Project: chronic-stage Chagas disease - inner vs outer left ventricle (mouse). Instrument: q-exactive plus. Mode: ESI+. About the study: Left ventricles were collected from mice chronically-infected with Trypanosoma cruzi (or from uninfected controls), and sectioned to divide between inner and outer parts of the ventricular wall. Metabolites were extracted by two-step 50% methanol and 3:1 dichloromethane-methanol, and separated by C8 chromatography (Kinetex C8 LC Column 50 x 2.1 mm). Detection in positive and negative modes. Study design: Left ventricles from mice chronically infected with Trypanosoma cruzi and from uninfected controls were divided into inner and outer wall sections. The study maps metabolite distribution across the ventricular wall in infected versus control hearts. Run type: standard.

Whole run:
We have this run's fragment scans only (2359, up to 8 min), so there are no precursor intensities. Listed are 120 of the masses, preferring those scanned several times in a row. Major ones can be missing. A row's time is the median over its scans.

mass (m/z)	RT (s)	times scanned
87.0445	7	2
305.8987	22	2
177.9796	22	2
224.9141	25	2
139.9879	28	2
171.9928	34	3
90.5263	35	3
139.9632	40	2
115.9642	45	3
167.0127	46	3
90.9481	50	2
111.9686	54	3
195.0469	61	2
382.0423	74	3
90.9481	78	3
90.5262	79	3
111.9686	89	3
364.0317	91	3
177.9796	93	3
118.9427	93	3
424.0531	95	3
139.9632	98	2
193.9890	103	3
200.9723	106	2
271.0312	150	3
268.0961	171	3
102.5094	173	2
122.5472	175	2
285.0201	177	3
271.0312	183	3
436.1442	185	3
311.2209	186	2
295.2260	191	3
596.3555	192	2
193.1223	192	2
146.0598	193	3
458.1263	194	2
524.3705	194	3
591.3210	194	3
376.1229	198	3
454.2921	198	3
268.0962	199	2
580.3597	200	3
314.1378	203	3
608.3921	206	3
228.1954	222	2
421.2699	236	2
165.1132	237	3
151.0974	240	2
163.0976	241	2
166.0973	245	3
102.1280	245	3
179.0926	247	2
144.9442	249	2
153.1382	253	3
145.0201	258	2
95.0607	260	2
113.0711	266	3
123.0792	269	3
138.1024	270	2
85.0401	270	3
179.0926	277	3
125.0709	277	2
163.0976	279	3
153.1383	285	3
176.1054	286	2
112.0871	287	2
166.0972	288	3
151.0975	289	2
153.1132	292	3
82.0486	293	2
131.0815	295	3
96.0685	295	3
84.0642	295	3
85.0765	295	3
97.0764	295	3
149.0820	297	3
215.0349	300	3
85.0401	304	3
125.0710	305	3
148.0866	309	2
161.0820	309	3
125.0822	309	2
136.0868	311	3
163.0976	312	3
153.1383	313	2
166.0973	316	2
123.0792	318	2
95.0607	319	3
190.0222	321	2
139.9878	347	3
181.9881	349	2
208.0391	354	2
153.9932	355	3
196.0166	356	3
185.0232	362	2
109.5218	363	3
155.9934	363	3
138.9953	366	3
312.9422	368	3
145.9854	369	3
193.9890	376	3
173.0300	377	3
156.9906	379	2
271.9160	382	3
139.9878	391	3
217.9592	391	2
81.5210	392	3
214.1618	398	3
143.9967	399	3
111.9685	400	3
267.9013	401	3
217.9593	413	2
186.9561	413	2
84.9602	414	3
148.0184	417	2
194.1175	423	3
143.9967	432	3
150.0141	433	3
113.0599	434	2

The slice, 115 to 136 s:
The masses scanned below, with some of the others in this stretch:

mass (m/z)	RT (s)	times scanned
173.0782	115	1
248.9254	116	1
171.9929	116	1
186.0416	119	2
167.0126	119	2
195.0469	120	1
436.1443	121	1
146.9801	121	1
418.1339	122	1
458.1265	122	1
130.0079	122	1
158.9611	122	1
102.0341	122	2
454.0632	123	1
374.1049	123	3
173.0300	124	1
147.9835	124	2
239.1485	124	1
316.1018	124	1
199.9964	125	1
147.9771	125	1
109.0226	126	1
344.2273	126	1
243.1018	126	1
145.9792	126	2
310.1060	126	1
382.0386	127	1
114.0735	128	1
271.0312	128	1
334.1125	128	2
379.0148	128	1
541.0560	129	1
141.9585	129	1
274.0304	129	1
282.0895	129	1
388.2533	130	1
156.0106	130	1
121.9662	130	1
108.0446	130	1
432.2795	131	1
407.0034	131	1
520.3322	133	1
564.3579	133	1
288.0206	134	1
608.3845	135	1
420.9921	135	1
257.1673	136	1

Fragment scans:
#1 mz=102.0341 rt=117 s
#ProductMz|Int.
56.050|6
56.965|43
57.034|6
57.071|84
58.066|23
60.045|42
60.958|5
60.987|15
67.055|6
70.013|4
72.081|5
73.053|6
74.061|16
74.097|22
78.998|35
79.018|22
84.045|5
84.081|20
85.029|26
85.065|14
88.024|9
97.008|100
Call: Unknown.

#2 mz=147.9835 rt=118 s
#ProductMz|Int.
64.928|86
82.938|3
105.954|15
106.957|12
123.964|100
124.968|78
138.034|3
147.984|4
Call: Reads as inorganic or metal-containing ion. Confidence 0.80.

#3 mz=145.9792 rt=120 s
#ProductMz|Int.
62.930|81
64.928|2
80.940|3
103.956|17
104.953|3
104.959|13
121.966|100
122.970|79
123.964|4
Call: Reads as inorganic or metal-containing ion. Confidence 0.80.

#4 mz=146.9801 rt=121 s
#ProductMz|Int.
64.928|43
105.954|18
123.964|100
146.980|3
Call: Probably not a sample metabolite as such: magnesium adduct ion, MgC2H4N2O2Cl+. Confidence 0.69.

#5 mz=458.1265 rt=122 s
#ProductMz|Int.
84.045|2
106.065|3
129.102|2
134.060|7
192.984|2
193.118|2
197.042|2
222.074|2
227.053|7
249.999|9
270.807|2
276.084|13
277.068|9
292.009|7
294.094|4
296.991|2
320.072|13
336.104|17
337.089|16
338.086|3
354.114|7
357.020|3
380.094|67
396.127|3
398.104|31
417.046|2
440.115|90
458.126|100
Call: C17H25NNaO12+; most likely C17H25NO12 as [M+Na]+. No structure assigned. Confidence 0.96.
Annotated peaks:
- m/z 134.060 C8H8NO+
- m/z 227.053 C8H12NaO6+
- m/z 276.084 C12H15NNaO5+
- m/z 294.094 C12H17NNaO6+
- m/z 336.104 C13H20O10+•
- m/z 337.089 C14H18NaO8+
- m/z 458.126 precursor
Ranked candidates for C17H25NO12 [M+Na]+:
- CC(=O)NC1C(OC(C)=O)CC(O)(C(=O)O)OC1C(O)C(COC(C)=O)OC(C)=O: 0.11
- CC(=O)NC1C(OC(C)=O)CC(O)(C(=O)O)OC1C(OC(C)=O)C(O)COC(C)=O: 0.07
- CC(=O)NC1C(O)CC(O)(C(=O)O)OC1C(OC(C)=O)C(COC(C)=O)OC(C)=O: 0.06
- something else: 0.76

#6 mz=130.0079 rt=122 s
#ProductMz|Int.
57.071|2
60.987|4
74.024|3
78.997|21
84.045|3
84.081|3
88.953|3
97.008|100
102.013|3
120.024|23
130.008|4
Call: Probably not a sample metabolite as such: aluminium adduct ion, AlC3H5NO3+. Confidence 0.52.

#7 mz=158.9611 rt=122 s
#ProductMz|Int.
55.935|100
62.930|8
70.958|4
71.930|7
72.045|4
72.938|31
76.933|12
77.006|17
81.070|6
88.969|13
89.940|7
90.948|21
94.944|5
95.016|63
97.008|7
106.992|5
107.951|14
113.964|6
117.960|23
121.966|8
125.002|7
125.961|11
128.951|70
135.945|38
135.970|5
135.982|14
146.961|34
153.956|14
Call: Reads as inorganic or metal-containing ion. Confidence 0.80.

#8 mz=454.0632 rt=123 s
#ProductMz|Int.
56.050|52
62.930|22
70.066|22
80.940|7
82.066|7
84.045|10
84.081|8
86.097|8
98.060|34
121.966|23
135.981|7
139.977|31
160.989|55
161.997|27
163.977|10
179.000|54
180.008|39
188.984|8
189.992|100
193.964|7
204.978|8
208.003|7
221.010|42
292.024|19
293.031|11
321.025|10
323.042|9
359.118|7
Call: Fragments with one fitting formula: 98.060 C5H8NO+, 86.097 C5H12N+, 84.081 C5H10N+, 84.045 C4H6NO+, 70.066 C4H8N+, 56.050 C3H6N+.

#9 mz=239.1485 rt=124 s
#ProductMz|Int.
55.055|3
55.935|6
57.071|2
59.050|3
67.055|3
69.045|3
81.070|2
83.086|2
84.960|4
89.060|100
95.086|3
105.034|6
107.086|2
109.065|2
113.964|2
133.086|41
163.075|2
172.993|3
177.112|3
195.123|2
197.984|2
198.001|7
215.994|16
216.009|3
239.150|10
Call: Likely pentaethylene glycol, OCCOCCOCCOCCOCCO or a close isomer (C10H22O6, [M+H]+). Confidence 0.79. Class: Organooxygen compounds.
Annotated peaks:
- m/z 89.060 C4H9O2+
- m/z 105.034 C7H5O+
- m/z 133.086 C6H13O3+
- m/z 239.150 precursor
Ranked candidates for C10H22O6 [M+H]+:
- pentaethylene glycol, OCCOCCOCCOCCOCCO: 0.39
- something else: 0.61

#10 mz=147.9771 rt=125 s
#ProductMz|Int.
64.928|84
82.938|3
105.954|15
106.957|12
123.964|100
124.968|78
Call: Reads as inorganic or metal-containing ion. Confidence 0.80.

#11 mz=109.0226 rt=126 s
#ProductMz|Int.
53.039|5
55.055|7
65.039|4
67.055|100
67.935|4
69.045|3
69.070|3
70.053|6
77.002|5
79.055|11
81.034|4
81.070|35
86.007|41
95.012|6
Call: No confident match or formula.

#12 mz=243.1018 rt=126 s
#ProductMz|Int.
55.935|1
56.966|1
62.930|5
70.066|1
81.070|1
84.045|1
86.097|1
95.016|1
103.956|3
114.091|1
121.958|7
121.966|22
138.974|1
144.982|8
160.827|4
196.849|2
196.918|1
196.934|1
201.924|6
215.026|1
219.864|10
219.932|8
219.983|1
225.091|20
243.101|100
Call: Neutral losses: H2O to 225.091. Fragments with one fitting formula: 86.097 C5H12N+.

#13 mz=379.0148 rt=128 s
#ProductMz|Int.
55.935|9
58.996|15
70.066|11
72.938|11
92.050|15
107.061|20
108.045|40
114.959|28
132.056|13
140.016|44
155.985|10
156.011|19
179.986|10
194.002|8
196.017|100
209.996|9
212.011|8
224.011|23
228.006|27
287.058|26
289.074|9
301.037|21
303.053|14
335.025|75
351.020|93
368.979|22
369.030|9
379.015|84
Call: Ranked ion formulas (unconfirmed): C16H12ClN2O5S+, score 0.10. Fragments with one fitting formula: 132.056 C7H6N3+, 108.045 C6H6NO+, 107.061 C6H7N2+, 92.050 C6H6N+, 70.066 C4H8N+.

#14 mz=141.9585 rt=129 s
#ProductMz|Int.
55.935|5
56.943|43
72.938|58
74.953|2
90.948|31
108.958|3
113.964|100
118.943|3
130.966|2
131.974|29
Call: Reads as inorganic or metal-containing ion. Confidence 0.80.

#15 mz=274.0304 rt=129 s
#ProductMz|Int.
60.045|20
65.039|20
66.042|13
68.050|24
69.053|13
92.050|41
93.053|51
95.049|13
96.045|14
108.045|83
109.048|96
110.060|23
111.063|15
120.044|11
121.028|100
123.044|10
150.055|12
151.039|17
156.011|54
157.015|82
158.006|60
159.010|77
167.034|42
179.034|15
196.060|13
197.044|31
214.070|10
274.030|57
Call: Ranked ion formulas (unconfirmed): C8H8N3O8+, score 0.12; C9H12N3O3S2+, score 0.10. Fragments with one fitting formula: 151.039 C8H7O3+, 150.055 C8H8NO2+, 123.044 C7H7O2+, 108.045 C6H6NO+, 68.050 C4H6N+, 65.039 C5H5+.

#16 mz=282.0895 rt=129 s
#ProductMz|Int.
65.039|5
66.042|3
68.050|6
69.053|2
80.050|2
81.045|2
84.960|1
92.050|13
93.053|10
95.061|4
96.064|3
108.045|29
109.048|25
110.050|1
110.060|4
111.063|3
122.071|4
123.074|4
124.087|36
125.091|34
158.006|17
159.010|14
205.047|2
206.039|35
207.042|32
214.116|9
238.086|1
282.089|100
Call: Fragments with one fitting formula: 124.087 C6H10N3+, 122.071 C6H8N3+, 110.060 C6H8NO+, 108.045 C6H6NO+, 95.061 C5H7N2+, 92.050 C6H6N+, 81.045 C4H5N2+, 68.050 C4H6N+, 65.039 C5H5+.

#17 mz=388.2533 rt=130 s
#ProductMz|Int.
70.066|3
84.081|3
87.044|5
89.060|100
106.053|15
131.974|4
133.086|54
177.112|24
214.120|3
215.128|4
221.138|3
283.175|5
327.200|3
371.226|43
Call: [M+NH4]+ of C16H34O9, probably Octaethylene glycol, OCCOCCOCCOCCOCCOCCOCCOCCO. Confidence 0.90. Class: Organooxygen compounds.
Annotated peaks:
- m/z 87.044 C4H7O2+
- m/z 89.060 C4H9O2+
- m/z 133.086 C6H13O3+
- m/z 177.112 C8H17O4+
- m/z 283.175 C12H27O7+
Ranked candidates for C16H34O9 [M+NH4]+:
- Octaethylene glycol, OCCOCCOCCOCCOCCOCCOCCOCCO: 0.90
- something else: 0.10

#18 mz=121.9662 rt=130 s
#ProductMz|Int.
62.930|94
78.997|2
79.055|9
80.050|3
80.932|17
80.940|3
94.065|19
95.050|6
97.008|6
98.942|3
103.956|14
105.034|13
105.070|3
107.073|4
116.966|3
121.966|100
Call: Reads as inorganic or metal-containing ion. This scan alone may not settle the call. Confidence 0.73.

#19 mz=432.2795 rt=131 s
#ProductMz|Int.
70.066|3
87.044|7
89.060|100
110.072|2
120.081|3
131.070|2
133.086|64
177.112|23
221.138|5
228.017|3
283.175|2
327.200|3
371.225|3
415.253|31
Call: [M+NH4]+ of C18H38O10, probably Nonaethylene glycol, OCCOCCOCCOCCOCCOCCOCCOCCOCCO. Confidence 0.88. Class: Organooxygen compounds.
Annotated peaks:
- m/z 87.044 C4H7O2+
- m/z 89.060 C4H9O2+
- m/z 133.086 C6H13O3+
- m/z 177.112 C8H17O4+
- m/z 221.138 C10H21O5+
Ranked candidates for C18H38O10 [M+NH4]+:
- Nonaethylene glycol, OCCOCCOCCOCCOCCOCCOCCOCCOCCO: 0.88
- something else: 0.12

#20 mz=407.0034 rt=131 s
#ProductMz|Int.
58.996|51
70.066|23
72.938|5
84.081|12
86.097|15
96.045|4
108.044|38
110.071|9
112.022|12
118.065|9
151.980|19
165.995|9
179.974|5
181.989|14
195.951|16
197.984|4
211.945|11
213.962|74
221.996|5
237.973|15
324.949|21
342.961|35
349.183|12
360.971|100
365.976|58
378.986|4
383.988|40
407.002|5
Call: Reads as inorganic or metal-containing ion. Confidence 0.80.

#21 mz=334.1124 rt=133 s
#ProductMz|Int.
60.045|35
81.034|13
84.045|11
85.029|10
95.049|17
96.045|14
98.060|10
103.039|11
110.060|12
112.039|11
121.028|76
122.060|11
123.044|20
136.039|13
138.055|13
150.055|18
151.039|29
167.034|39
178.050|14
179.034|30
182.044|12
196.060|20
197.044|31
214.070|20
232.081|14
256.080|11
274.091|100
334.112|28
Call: The ion is C13H20NO9+. Confidence 0.99.
Annotated peaks:
- m/z 60.045 C2H6NO+
- m/z 81.034 C5H5O+
- m/z 84.045 C4H6NO+
- m/z 85.029 C4H5O2+
- m/z 95.049 C6H7O+
- m/z 96.045 C5H6NO+
- m/z 98.060 C5H8NO+
- m/z 103.039 C4H7O3+
- m/z 110.060 C6H8NO+
- m/z 112.039 C5H6NO2+
- m/z 121.028 C7H5O2+
- m/z 122.060 C7H8NO+
- m/z 123.044 C7H7O2+
- m/z 136.039 C7H6NO2+
- m/z 138.055 C7H8NO2+
- m/z 150.055 C8H8NO2+
- m/z 151.039 C8H7O3+
- m/z 167.034 C8H7O4+
- m/z 178.050 C9H8NO3+
- m/z 179.034 C9H7O4+
- m/z 182.044 C8H8NO4+
- m/z 196.060 C9H10NO4+
- m/z 197.044 C9H9O5+
- m/z 214.070 C9H12NO5+
- m/z 232.081 C9H14NO6+
- m/z 334.112 precursor

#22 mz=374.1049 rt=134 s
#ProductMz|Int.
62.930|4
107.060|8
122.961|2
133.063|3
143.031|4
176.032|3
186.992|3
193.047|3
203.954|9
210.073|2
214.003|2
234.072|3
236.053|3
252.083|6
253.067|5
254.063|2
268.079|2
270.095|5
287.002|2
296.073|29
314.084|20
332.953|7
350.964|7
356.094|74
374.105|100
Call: C13H21NNaO10+; most likely C13H21NO10 as [M+Na]+. No structure assigned.

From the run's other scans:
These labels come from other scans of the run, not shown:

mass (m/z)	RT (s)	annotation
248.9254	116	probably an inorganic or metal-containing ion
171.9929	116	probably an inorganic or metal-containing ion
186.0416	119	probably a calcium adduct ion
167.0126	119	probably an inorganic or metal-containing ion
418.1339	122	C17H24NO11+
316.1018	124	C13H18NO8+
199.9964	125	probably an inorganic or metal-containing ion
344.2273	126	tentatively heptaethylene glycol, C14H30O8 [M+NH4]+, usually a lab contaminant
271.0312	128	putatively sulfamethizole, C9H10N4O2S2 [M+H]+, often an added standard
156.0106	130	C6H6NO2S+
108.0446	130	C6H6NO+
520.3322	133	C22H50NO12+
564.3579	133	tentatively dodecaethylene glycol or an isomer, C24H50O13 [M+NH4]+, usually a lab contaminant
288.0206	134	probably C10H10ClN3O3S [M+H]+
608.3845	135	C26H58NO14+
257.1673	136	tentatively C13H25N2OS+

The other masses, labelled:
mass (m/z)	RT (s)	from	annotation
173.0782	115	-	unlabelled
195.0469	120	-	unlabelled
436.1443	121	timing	probably [M+H]+ of the molecule that gives 458.1265 (C17H25NO12)
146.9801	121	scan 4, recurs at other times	probably a magnesium adduct ion (perhaps background, or a peak's tail)
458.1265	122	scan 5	probably C17H25NO12 [M+Na]+
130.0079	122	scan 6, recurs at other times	probably an aluminium adduct ion (perhaps background, or a peak's tail)
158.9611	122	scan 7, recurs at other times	probably an inorganic or metal-containing ion (perhaps background, or a peak's tail)
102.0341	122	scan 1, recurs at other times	unlabelled (perhaps background, or a peak's tail)
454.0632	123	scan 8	unlabelled
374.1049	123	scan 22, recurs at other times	probably C13H21NO10 [M+Na]+ (perhaps background, or a peak's tail)
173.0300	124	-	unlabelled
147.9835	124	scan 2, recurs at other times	probably an inorganic or metal-containing ion (perhaps background, or a peak's tail)
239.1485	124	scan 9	likely pentaethylene glycol or an isomer, C10H22O6 [M+H]+, usually a lab contaminant
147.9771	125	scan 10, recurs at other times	probably an inorganic or metal-containing ion (perhaps background, or a peak's tail)
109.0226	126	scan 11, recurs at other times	unlabelled (perhaps background, or a peak's tail)
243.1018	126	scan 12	unlabelled
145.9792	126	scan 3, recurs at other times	probably an inorganic or metal-containing ion (perhaps background, or a peak's tail)
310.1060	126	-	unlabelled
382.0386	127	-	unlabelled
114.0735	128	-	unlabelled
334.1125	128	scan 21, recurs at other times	C13H20NO9+ (perhaps background, or a peak's tail)
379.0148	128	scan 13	unlabelled
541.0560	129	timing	probably [2M+H]+ of the molecule that gives 271.0312 (putatively sulfamethizole), often an added standard
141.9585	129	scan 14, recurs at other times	probably an inorganic or metal-containing ion (perhaps background, or a peak's tail)
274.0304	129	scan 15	unlabelled
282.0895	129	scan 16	unlabelled
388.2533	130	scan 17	likely Octaethylene glycol, C16H34O9 [M+NH4]+, usually a lab contaminant
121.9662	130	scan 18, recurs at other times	probably an inorganic or metal-containing ion (perhaps background, or a peak's tail)
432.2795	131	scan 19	likely Nonaethylene glycol, C18H38O10 [M+NH4]+, usually a lab contaminant
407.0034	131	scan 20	probably an inorganic or metal-containing ion
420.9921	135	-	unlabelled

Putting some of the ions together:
- At 122 s, 2 masses probably come from one molecule, C17H25NO12: 458.1265 [M+Na]+ and 436.1443 [M+H]+.
- At 128 s, 2 masses probably come from one molecule, putatively sulfamethizole (C9H10N4O2S2), often an added standard: 271.0312 [M+H]+ and 541.0560 [2M+H]+.